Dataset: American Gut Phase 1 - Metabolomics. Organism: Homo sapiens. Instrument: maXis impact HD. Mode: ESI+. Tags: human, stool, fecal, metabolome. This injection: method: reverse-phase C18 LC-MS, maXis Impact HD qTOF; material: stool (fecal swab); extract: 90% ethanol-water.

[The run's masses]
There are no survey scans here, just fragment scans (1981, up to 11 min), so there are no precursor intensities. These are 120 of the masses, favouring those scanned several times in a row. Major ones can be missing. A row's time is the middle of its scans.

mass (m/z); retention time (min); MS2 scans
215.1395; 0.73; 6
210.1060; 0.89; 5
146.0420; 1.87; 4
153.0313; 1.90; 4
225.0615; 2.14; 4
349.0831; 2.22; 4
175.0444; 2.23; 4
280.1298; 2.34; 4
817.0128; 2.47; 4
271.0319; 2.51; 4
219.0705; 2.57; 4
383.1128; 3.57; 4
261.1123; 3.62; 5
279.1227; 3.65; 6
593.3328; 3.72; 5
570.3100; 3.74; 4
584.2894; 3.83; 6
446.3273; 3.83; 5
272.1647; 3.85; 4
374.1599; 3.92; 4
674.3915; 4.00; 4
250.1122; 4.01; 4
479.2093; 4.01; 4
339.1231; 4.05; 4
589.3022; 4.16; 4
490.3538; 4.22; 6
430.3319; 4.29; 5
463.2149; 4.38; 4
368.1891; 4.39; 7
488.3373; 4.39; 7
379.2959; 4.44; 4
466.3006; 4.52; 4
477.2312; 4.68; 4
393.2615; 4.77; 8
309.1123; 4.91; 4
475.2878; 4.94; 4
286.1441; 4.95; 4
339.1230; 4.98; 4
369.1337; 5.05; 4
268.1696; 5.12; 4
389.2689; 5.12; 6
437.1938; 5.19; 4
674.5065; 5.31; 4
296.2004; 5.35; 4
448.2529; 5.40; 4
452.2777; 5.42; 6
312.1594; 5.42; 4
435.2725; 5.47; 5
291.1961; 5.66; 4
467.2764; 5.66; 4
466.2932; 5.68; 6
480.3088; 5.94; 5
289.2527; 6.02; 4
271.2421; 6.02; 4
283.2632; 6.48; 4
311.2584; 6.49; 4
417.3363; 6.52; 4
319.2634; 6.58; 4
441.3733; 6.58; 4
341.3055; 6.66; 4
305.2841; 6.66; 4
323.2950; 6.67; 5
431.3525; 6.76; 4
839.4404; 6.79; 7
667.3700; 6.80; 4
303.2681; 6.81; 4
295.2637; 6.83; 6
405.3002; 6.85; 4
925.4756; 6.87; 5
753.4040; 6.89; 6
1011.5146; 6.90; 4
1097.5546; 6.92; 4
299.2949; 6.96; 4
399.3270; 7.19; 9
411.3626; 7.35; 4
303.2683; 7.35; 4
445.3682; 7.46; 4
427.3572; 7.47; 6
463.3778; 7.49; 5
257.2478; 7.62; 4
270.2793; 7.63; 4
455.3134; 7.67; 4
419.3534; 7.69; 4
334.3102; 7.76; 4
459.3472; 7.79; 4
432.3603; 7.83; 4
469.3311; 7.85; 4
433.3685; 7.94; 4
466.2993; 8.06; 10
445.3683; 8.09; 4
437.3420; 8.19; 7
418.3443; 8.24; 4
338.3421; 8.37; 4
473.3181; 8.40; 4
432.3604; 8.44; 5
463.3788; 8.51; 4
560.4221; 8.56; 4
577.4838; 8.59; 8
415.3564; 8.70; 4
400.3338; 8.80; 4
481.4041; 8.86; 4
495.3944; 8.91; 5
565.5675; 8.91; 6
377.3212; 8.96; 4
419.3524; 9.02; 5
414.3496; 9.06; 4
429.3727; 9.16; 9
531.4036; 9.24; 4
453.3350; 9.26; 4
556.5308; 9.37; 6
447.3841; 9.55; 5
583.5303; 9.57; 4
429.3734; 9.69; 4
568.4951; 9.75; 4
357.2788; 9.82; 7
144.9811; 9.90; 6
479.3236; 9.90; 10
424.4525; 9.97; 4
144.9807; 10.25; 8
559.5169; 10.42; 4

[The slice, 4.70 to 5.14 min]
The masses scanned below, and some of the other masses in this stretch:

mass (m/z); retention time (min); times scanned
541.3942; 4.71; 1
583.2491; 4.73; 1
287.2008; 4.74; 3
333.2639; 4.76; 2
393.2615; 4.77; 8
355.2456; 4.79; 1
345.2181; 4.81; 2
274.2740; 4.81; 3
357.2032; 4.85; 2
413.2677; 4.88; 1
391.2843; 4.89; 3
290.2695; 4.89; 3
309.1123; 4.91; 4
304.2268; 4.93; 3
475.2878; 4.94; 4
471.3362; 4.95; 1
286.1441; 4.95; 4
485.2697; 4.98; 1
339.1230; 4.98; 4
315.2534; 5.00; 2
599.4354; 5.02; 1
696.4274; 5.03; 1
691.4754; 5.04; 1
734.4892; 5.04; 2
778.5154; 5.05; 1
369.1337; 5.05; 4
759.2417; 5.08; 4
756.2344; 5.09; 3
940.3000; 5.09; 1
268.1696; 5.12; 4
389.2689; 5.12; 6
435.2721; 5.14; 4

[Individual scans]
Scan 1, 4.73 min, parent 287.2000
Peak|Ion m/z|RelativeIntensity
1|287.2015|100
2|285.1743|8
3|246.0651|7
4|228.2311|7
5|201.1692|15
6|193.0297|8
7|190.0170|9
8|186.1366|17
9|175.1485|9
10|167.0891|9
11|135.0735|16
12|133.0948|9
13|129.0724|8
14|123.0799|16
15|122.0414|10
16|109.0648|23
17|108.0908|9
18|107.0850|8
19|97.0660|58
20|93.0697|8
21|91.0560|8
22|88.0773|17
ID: The ion is C19H27O2+.

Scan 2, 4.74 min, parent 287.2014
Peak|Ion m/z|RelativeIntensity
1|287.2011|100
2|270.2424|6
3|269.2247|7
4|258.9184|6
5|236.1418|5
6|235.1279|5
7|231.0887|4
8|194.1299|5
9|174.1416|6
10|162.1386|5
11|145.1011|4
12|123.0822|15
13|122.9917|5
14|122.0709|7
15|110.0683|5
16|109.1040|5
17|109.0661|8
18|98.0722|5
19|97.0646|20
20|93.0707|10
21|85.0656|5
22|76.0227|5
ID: Ion formula probably C19H27O2+.

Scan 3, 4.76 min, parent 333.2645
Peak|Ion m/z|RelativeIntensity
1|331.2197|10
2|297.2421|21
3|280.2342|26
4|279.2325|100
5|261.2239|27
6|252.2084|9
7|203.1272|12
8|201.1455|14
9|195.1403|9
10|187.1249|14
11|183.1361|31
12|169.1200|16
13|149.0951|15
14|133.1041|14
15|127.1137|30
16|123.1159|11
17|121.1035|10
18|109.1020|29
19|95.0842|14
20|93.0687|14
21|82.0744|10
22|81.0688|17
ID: The ion is C18H37O5+. This scan alone may not settle the call.

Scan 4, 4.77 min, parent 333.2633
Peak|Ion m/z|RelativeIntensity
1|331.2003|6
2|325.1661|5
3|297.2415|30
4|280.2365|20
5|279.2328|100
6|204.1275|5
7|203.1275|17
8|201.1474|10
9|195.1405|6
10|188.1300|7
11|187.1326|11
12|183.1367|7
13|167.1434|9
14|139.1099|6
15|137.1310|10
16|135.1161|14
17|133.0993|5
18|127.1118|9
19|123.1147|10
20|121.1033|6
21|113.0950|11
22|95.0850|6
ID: C18H37O5+; most likely C18H36O5 as [M+H]+. No structure assigned. Confidence 0.94.
Assigned peaks: 95.0850 C7H11+ | 127.1118 C8H15O+ | 135.1161 C10H15+ | 167.1434 C11H19O+ | 187.1326 C10H19O3+ | 203.1275 C10H19O4+ | 279.2328 C18H31O2+ (3 H2O lost) | 297.2415 C18H33O3+ (2 H2O lost)
Chance of each structure for C18H36O5 [M+H]+: 10,11,12-trihydroxyoctadecanoic acid, CCCCCCC(O)C(O)C(O)CCCCCCCCC(=O)O (0.09) | 9,11,12-trihydroxyoctadecanoic acid, CCCCCCC(O)C(O)CC(O)CCCCCCCC(=O)O (0.04) | 9,10,12-trihydroxyoctadecanoic acid, CCCCCCC(O)CC(O)C(O)CCCCCCCC(=O)O (0.04) | Isophloionolic acid, O=C(O)CCCCCCCC(O)C(O)CCCCCCCCO (0.03) | none of these (0.80)

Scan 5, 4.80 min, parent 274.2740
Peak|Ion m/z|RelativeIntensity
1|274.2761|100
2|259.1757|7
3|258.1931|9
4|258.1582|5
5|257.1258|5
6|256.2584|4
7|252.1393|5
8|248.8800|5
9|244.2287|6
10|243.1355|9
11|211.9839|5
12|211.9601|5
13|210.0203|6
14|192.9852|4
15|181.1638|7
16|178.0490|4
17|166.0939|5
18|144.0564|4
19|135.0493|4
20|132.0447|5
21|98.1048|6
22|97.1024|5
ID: The ion is C16H36NO2+. This scan alone may not settle the call.

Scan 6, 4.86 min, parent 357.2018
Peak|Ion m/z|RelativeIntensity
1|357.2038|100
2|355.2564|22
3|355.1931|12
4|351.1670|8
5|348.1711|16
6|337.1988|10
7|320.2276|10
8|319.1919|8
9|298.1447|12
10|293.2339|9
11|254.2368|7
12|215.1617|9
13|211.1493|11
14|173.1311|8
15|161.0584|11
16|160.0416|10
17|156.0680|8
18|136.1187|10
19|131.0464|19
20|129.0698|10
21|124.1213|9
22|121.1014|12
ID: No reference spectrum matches. Formula: undetermined. Small ions: 129.0698 C10H9+, 121.1014 C9H13+.

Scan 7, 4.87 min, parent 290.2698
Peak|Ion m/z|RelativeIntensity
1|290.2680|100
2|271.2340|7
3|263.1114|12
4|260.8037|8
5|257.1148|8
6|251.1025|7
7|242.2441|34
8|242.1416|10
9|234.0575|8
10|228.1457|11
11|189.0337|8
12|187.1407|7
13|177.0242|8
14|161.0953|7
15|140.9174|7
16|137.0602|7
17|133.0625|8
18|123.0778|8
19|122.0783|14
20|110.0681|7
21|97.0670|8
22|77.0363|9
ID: Ion formula probably C16H36NO3+. This scan alone may not settle the call.

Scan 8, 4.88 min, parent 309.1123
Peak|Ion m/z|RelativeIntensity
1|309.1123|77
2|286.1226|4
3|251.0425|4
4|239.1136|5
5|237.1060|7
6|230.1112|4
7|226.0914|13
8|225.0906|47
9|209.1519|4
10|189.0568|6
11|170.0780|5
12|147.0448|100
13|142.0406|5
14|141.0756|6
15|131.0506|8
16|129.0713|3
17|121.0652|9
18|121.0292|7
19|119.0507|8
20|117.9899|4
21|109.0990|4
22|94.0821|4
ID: C19H17O4+; most likely C19H16O4 as [M+H]+. No structure assigned. This scan alone may not settle the call. Confidence 0.76.
Assigned peaks: 121.0292 C7H5O2+ | 121.0652 C8H9O+ | 147.0448 C9H7O2+ | 225.0906 C15H13O2+ (C4H4O2 lost) | 309.1123 C19H17O4+ (precursor)
Chance of each structure for C19H16O4 [M+H]+: 5-hydroxy-1,7-bis(4-hydroxyphenyl)hepta-1,4,6-trien-3-one, O=C(C=Cc1ccc(O)cc1)C=C(O)C=Cc1ccc(O)cc1 (0.12) | Bisdemethoxycurcumin, O=C(C=Cc1ccc(O)cc1)CC(=O)C=Cc1ccc(O)cc1 (0.07) | 5-hydroxy-1,7-bis(3-hydroxyphenyl)hepta-1,4,6-trien-3-one, O=C(C=Cc1cccc(O)c1)C=C(O)C=Cc1cccc(O)c1 (0.04) | none of these (0.77)

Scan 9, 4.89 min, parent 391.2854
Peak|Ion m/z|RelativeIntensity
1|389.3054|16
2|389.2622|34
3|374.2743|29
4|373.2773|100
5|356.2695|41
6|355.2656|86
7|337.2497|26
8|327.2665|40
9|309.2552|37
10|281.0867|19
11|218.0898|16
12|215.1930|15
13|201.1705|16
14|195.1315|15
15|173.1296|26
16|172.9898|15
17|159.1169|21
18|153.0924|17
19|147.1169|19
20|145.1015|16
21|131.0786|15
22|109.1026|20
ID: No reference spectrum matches. Formula: undetermined. Neutral losses: 2 H2O to 355.2656. Small ions: 159.1169 C12H15+, 147.1169 C11H15+, 145.1015 C11H13+.

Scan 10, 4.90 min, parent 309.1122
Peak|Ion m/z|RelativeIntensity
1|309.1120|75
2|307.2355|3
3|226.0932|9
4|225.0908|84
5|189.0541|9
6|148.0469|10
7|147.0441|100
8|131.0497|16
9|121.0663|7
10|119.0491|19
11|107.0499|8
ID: Tentative: Bisdemethoxycurcumin (C19H16O4, [M+H]+), O=C(C=Cc1ccc(O)cc1)CC(=O)C=Cc1ccc(O)cc1, or a close isomer. Alternative with the same formula: 5-hydroxy-1,7-bis(4-hydroxyphenyl)hepta-1,4,6-trien-3-one (O=C(C=Cc1ccc(O)cc1)C=C(O)C=Cc1ccc(O)cc1).
Assigned peaks: 107.0499 C7H7O+ | 119.0491 C8H7O+ | 131.0497 C9H7O+ | 147.0441 C9H7O2+ | 189.0541 C11H9O3+ | 225.0908 C15H13O2+ (C4H4O2 lost) | 309.1120 C19H17O4+ (precursor)

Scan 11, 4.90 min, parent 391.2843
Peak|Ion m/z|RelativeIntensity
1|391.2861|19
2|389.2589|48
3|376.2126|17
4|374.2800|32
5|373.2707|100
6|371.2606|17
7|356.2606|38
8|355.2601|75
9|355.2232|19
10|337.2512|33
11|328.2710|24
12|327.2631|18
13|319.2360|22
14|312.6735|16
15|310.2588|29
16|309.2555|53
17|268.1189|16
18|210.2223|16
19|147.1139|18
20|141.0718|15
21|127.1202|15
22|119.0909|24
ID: The ion is C24H39O4+. Much of the strong signal is not assigned to this ion.

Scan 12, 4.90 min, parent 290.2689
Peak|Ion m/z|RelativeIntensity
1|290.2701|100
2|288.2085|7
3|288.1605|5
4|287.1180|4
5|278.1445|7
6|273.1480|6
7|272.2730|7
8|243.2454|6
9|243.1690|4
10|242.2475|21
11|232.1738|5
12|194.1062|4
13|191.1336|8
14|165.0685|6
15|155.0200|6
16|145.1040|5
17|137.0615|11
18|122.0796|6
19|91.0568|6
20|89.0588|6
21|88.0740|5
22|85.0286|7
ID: Ion formula probably C16H36NO3+.

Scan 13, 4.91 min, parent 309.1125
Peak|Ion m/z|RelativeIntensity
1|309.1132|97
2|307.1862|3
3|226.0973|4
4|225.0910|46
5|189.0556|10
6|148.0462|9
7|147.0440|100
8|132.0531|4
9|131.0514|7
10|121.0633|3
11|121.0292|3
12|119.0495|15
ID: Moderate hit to Bisdemethoxycurcumin, O=C(C=Cc1ccc(O)cc1)CC(=O)C=Cc1ccc(O)cc1; C19H16O4 as [M+H]+. The formula is firmer than the structure. Alternative with the same formula: 5-hydroxy-1,7-bis(4-hydroxyphenyl)hepta-1,4,6-trien-3-one (O=C(C=Cc1ccc(O)cc1)C=C(O)C=Cc1ccc(O)cc1). Class: Phenylpropanoids and polyketides > Diarylheptanoids.
Assigned peaks: 119.0495 C8H7O+ | 121.0292 C7H5O2+ | 147.0440 C9H7O2+ | 189.0556 C11H9O3+ | 225.0910 C15H13O2+ (C4H4O2 lost) | 309.1132 C19H17O4+ (precursor)

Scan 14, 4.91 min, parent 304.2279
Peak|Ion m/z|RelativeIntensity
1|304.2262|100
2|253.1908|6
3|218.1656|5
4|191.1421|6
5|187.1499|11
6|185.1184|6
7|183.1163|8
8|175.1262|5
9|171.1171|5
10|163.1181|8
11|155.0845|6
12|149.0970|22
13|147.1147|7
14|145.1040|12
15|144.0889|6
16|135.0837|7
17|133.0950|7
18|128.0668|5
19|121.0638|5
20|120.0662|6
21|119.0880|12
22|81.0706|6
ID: Ion formula probably C19H30NO2+.

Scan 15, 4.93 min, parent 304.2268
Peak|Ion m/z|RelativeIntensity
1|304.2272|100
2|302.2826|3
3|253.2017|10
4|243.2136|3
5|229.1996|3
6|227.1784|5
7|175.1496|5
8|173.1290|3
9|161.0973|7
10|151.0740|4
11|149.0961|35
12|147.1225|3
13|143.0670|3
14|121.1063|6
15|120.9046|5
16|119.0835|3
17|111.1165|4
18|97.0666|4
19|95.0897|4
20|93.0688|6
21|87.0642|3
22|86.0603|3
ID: The ion is C19H30NO2+. Confidence 0.97.
Assigned peaks: 86.0603 C4H8NO+ | 111.1165 C8H15+ | 149.0961 C10H13O+ | 161.0973 C11H13O+ | 227.1784 C17H23+ (C2H7NO2 lost) | 304.2272 C19H30NO2+ (precursor)

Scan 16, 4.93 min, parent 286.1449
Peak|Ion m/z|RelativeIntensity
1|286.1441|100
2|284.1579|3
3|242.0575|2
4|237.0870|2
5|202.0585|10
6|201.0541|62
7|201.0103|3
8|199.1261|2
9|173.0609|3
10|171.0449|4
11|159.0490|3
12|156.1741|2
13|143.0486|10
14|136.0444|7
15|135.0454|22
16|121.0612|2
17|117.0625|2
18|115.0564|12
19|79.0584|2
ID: The ion is C17H20NO3+. Confidence 0.97. Class: Benzodioxoles. This scan alone may not settle the call.
Assigned peaks: 143.0486 C10H7O+ | 171.0449 C11H7O2+ | 173.0609 C11H9O2+ | 201.0541 C12H9O3+ (C5H11N lost) | 286.1441 C17H20NO3+ (precursor)

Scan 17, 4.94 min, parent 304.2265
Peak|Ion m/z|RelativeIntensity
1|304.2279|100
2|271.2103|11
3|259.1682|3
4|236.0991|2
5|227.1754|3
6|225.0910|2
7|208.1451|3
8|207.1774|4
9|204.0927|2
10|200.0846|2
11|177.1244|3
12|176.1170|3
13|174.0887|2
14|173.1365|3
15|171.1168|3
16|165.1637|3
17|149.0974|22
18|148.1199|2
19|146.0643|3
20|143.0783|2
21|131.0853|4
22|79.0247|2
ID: Ion formula probably C19H30NO2+.

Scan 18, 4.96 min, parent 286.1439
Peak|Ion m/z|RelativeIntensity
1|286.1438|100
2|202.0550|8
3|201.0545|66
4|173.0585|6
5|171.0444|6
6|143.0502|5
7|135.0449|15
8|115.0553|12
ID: Level 2: Piperine | C17H19NO3 | [M+H]+ | O=C(C=CC=Cc1ccc2c(c1)OCO2)N1CCCCC1.
Assigned peaks: 115.0553 C9H7+ | 135.0449 C8H7O2+ | 143.0502 C10H7O+ | 171.0444 C11H7O2+ | 201.0545 C12H9O3+ (C5H11N lost) | 286.1438 C17H20NO3+ (precursor)

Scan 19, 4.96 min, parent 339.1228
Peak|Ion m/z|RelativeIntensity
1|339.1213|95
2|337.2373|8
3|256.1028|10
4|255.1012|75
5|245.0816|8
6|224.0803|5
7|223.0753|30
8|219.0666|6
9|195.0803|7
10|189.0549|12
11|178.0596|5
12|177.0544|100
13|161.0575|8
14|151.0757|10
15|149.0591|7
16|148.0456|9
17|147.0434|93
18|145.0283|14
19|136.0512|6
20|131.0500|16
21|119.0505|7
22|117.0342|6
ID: C20H18O5, seen as [M+H]+. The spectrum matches Demethoxycurcumin, C(=Cc1ccc(O)c(OC)c1)C(=O)CC(=O)C=Cc1ccc(O)cc1 (MSI level 2). Class: Diarylheptanoids.
Assigned peaks: 131.0500 C9H7O+ | 145.0283 C9H5O2+ | 147.0434 C9H7O2+ coumaroyl acylium | 149.0591 C9H9O2+ | 151.0757 C9H11O2+ | 177.0544 C10H9O3+ feruloyl acylium | 189.0549 C11H9O3+ | 195.0803 C14H11O+ | 219.0666 C12H11O4+ | 223.0753 C15H11O2+ | 245.0816 C14H13O4+ (C6H6O lost) | 255.1012 C16H15O3+ (C4H4O2 lost) | 339.1213 C20H19O5+ (precursor)

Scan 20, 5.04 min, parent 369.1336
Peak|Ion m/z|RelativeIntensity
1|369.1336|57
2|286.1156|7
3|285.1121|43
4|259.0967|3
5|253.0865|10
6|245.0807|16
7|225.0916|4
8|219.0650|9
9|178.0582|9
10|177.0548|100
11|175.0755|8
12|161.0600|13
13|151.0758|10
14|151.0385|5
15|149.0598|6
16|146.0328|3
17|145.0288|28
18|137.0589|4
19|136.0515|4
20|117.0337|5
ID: [M+H]+ of curcumin (C21H20O6); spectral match. COc1cc(C=CC(=O)CC(=O)C=Cc2ccc(O)c(OC)c2)ccc1O The isomer COc1cc(C=CC(=O)C=C(O)C=Cc2ccc(O)c(OC)c2)ccc1O fits about as well. (Phenylpropanoids and polyketides / Diarylheptanoids).
Assigned peaks: 117.0337 C8H5O+ | 137.0589 C8H9O2+ | 145.0288 C9H5O2+ | 149.0598 C9H9O2+ | 151.0385 C8H7O3+ | 151.0758 C9H11O2+ | 161.0600 C10H9O2+ | 175.0755 C11H11O2+ | 177.0548 C10H9O3+ | 219.0650 C12H11O4+ | 225.0916 C15H13O2+ | 245.0807 C14H13O4+ | 253.0865 C16H13O3+ | 259.0967 C15H15O4+ | 285.1121 C17H17O4+ (C4H4O2 lost) | 369.1336 C21H21O6+ (precursor)

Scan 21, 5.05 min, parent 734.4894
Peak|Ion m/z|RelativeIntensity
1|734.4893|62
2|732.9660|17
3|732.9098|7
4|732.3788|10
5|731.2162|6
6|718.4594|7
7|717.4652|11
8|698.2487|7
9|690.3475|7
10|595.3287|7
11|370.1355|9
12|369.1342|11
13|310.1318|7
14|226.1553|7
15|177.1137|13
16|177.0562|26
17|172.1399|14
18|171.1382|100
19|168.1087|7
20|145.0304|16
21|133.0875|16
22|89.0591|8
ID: Ion formula probably C34H72NO15+. This scan alone may not settle the call.

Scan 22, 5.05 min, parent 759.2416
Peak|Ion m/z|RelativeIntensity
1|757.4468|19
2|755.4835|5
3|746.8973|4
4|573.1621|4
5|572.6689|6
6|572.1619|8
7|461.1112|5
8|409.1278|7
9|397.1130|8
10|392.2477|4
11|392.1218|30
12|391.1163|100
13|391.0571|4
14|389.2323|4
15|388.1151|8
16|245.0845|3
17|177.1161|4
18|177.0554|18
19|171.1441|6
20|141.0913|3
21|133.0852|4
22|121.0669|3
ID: Elutes with scan 20, and the two masses fit one molecule, C21H20O6, as [M+H]+ there and [2M+Na]+ here. That would make the ion C42H40NaO12+.
Assigned peaks: 177.0554 C10H9O3+ | 461.1112 C22H21O11+

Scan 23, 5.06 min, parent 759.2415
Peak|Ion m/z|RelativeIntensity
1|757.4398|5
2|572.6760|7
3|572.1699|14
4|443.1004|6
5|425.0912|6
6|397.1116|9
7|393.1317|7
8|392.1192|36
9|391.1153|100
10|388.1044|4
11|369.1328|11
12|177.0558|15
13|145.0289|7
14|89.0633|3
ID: Appears at about the same time as scan 20, and together they fit one molecule, C21H20O6, as [M+H]+ there and [2M+Na]+ here. That would make the ion C42H40NaO12+.
Assigned peaks: 145.0289 C9H5O2+ | 177.0558 C10H9O3+ | 391.1153 C21H20NaO6+ | 443.1004 C22H19O10+ | 572.1699 C32H28O10+•

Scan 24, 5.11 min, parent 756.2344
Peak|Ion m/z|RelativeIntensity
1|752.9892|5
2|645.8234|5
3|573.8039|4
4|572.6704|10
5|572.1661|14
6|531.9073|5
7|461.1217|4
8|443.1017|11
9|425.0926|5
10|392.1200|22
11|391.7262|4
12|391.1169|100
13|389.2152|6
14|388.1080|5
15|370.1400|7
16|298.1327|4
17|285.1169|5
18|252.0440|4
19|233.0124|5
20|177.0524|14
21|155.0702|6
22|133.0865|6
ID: Ion formula probably C33H42NO19+. Confidence 0.58.
Assigned peaks: 133.0865 C6H13O3+ | 155.0702 C8H11O3+ | 285.1169 C10H21O9+ | 388.1080 C12H22NO13+ | 391.1169 C23H19O6+ | 425.0926 C15H21O14+ | 443.1017 C15H23O15+ | 572.1661 C32H28O10+•

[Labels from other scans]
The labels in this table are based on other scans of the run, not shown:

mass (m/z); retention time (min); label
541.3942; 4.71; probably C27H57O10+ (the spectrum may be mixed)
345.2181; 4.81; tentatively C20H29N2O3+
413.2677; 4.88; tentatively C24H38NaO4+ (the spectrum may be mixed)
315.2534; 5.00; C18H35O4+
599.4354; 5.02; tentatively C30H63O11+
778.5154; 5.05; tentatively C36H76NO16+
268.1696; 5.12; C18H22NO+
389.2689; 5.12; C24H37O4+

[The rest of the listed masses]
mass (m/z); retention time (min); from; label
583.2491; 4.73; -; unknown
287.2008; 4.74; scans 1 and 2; probably C19H27O2+
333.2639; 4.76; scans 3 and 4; probably C18H36O5 [M+H]+
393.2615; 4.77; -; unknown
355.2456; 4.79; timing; probably [M+Na]+ of the molecule that gives 333.2639 (C18H36O5)
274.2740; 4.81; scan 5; probably C16H36NO2+
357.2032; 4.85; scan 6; unknown
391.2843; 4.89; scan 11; probably C24H39O4+ (the spectrum may be mixed)
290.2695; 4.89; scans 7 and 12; tentatively C16H36NO3+
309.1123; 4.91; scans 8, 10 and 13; tentatively Bisdemethoxycurcumin or an isomer, C19H16O4 [M+H]+
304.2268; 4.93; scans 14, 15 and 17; tentatively C19H30NO2+
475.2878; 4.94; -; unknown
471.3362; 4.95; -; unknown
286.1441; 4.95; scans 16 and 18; putatively Piperine, C17H19NO3 [M+H]+
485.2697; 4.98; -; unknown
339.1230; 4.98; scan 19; putatively Demethoxycurcumin, C20H18O5 [M+H]+
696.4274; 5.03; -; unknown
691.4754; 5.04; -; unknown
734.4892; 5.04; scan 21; tentatively C34H72NO15+
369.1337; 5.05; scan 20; putatively curcumin or an isomer, C21H20O6 [M+H]+
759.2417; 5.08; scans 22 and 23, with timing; probably [2M+Na]+ of the molecule that gives 369.1337 (putatively curcumin or an isomer)
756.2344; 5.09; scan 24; tentatively C33H42NO19+
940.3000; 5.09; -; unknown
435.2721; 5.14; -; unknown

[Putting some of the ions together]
- At 4.76 min, 2 masses probably come from one molecule, C18H36O5: 333.2639 [M+H]+ and 355.2456 [M+Na]+.
- At 5.05 min, 2 masses probably come from one molecule, putatively curcumin or an isomer (C21H20O6): 369.1337 [M+H]+ and 759.2417 [2M+Na]+.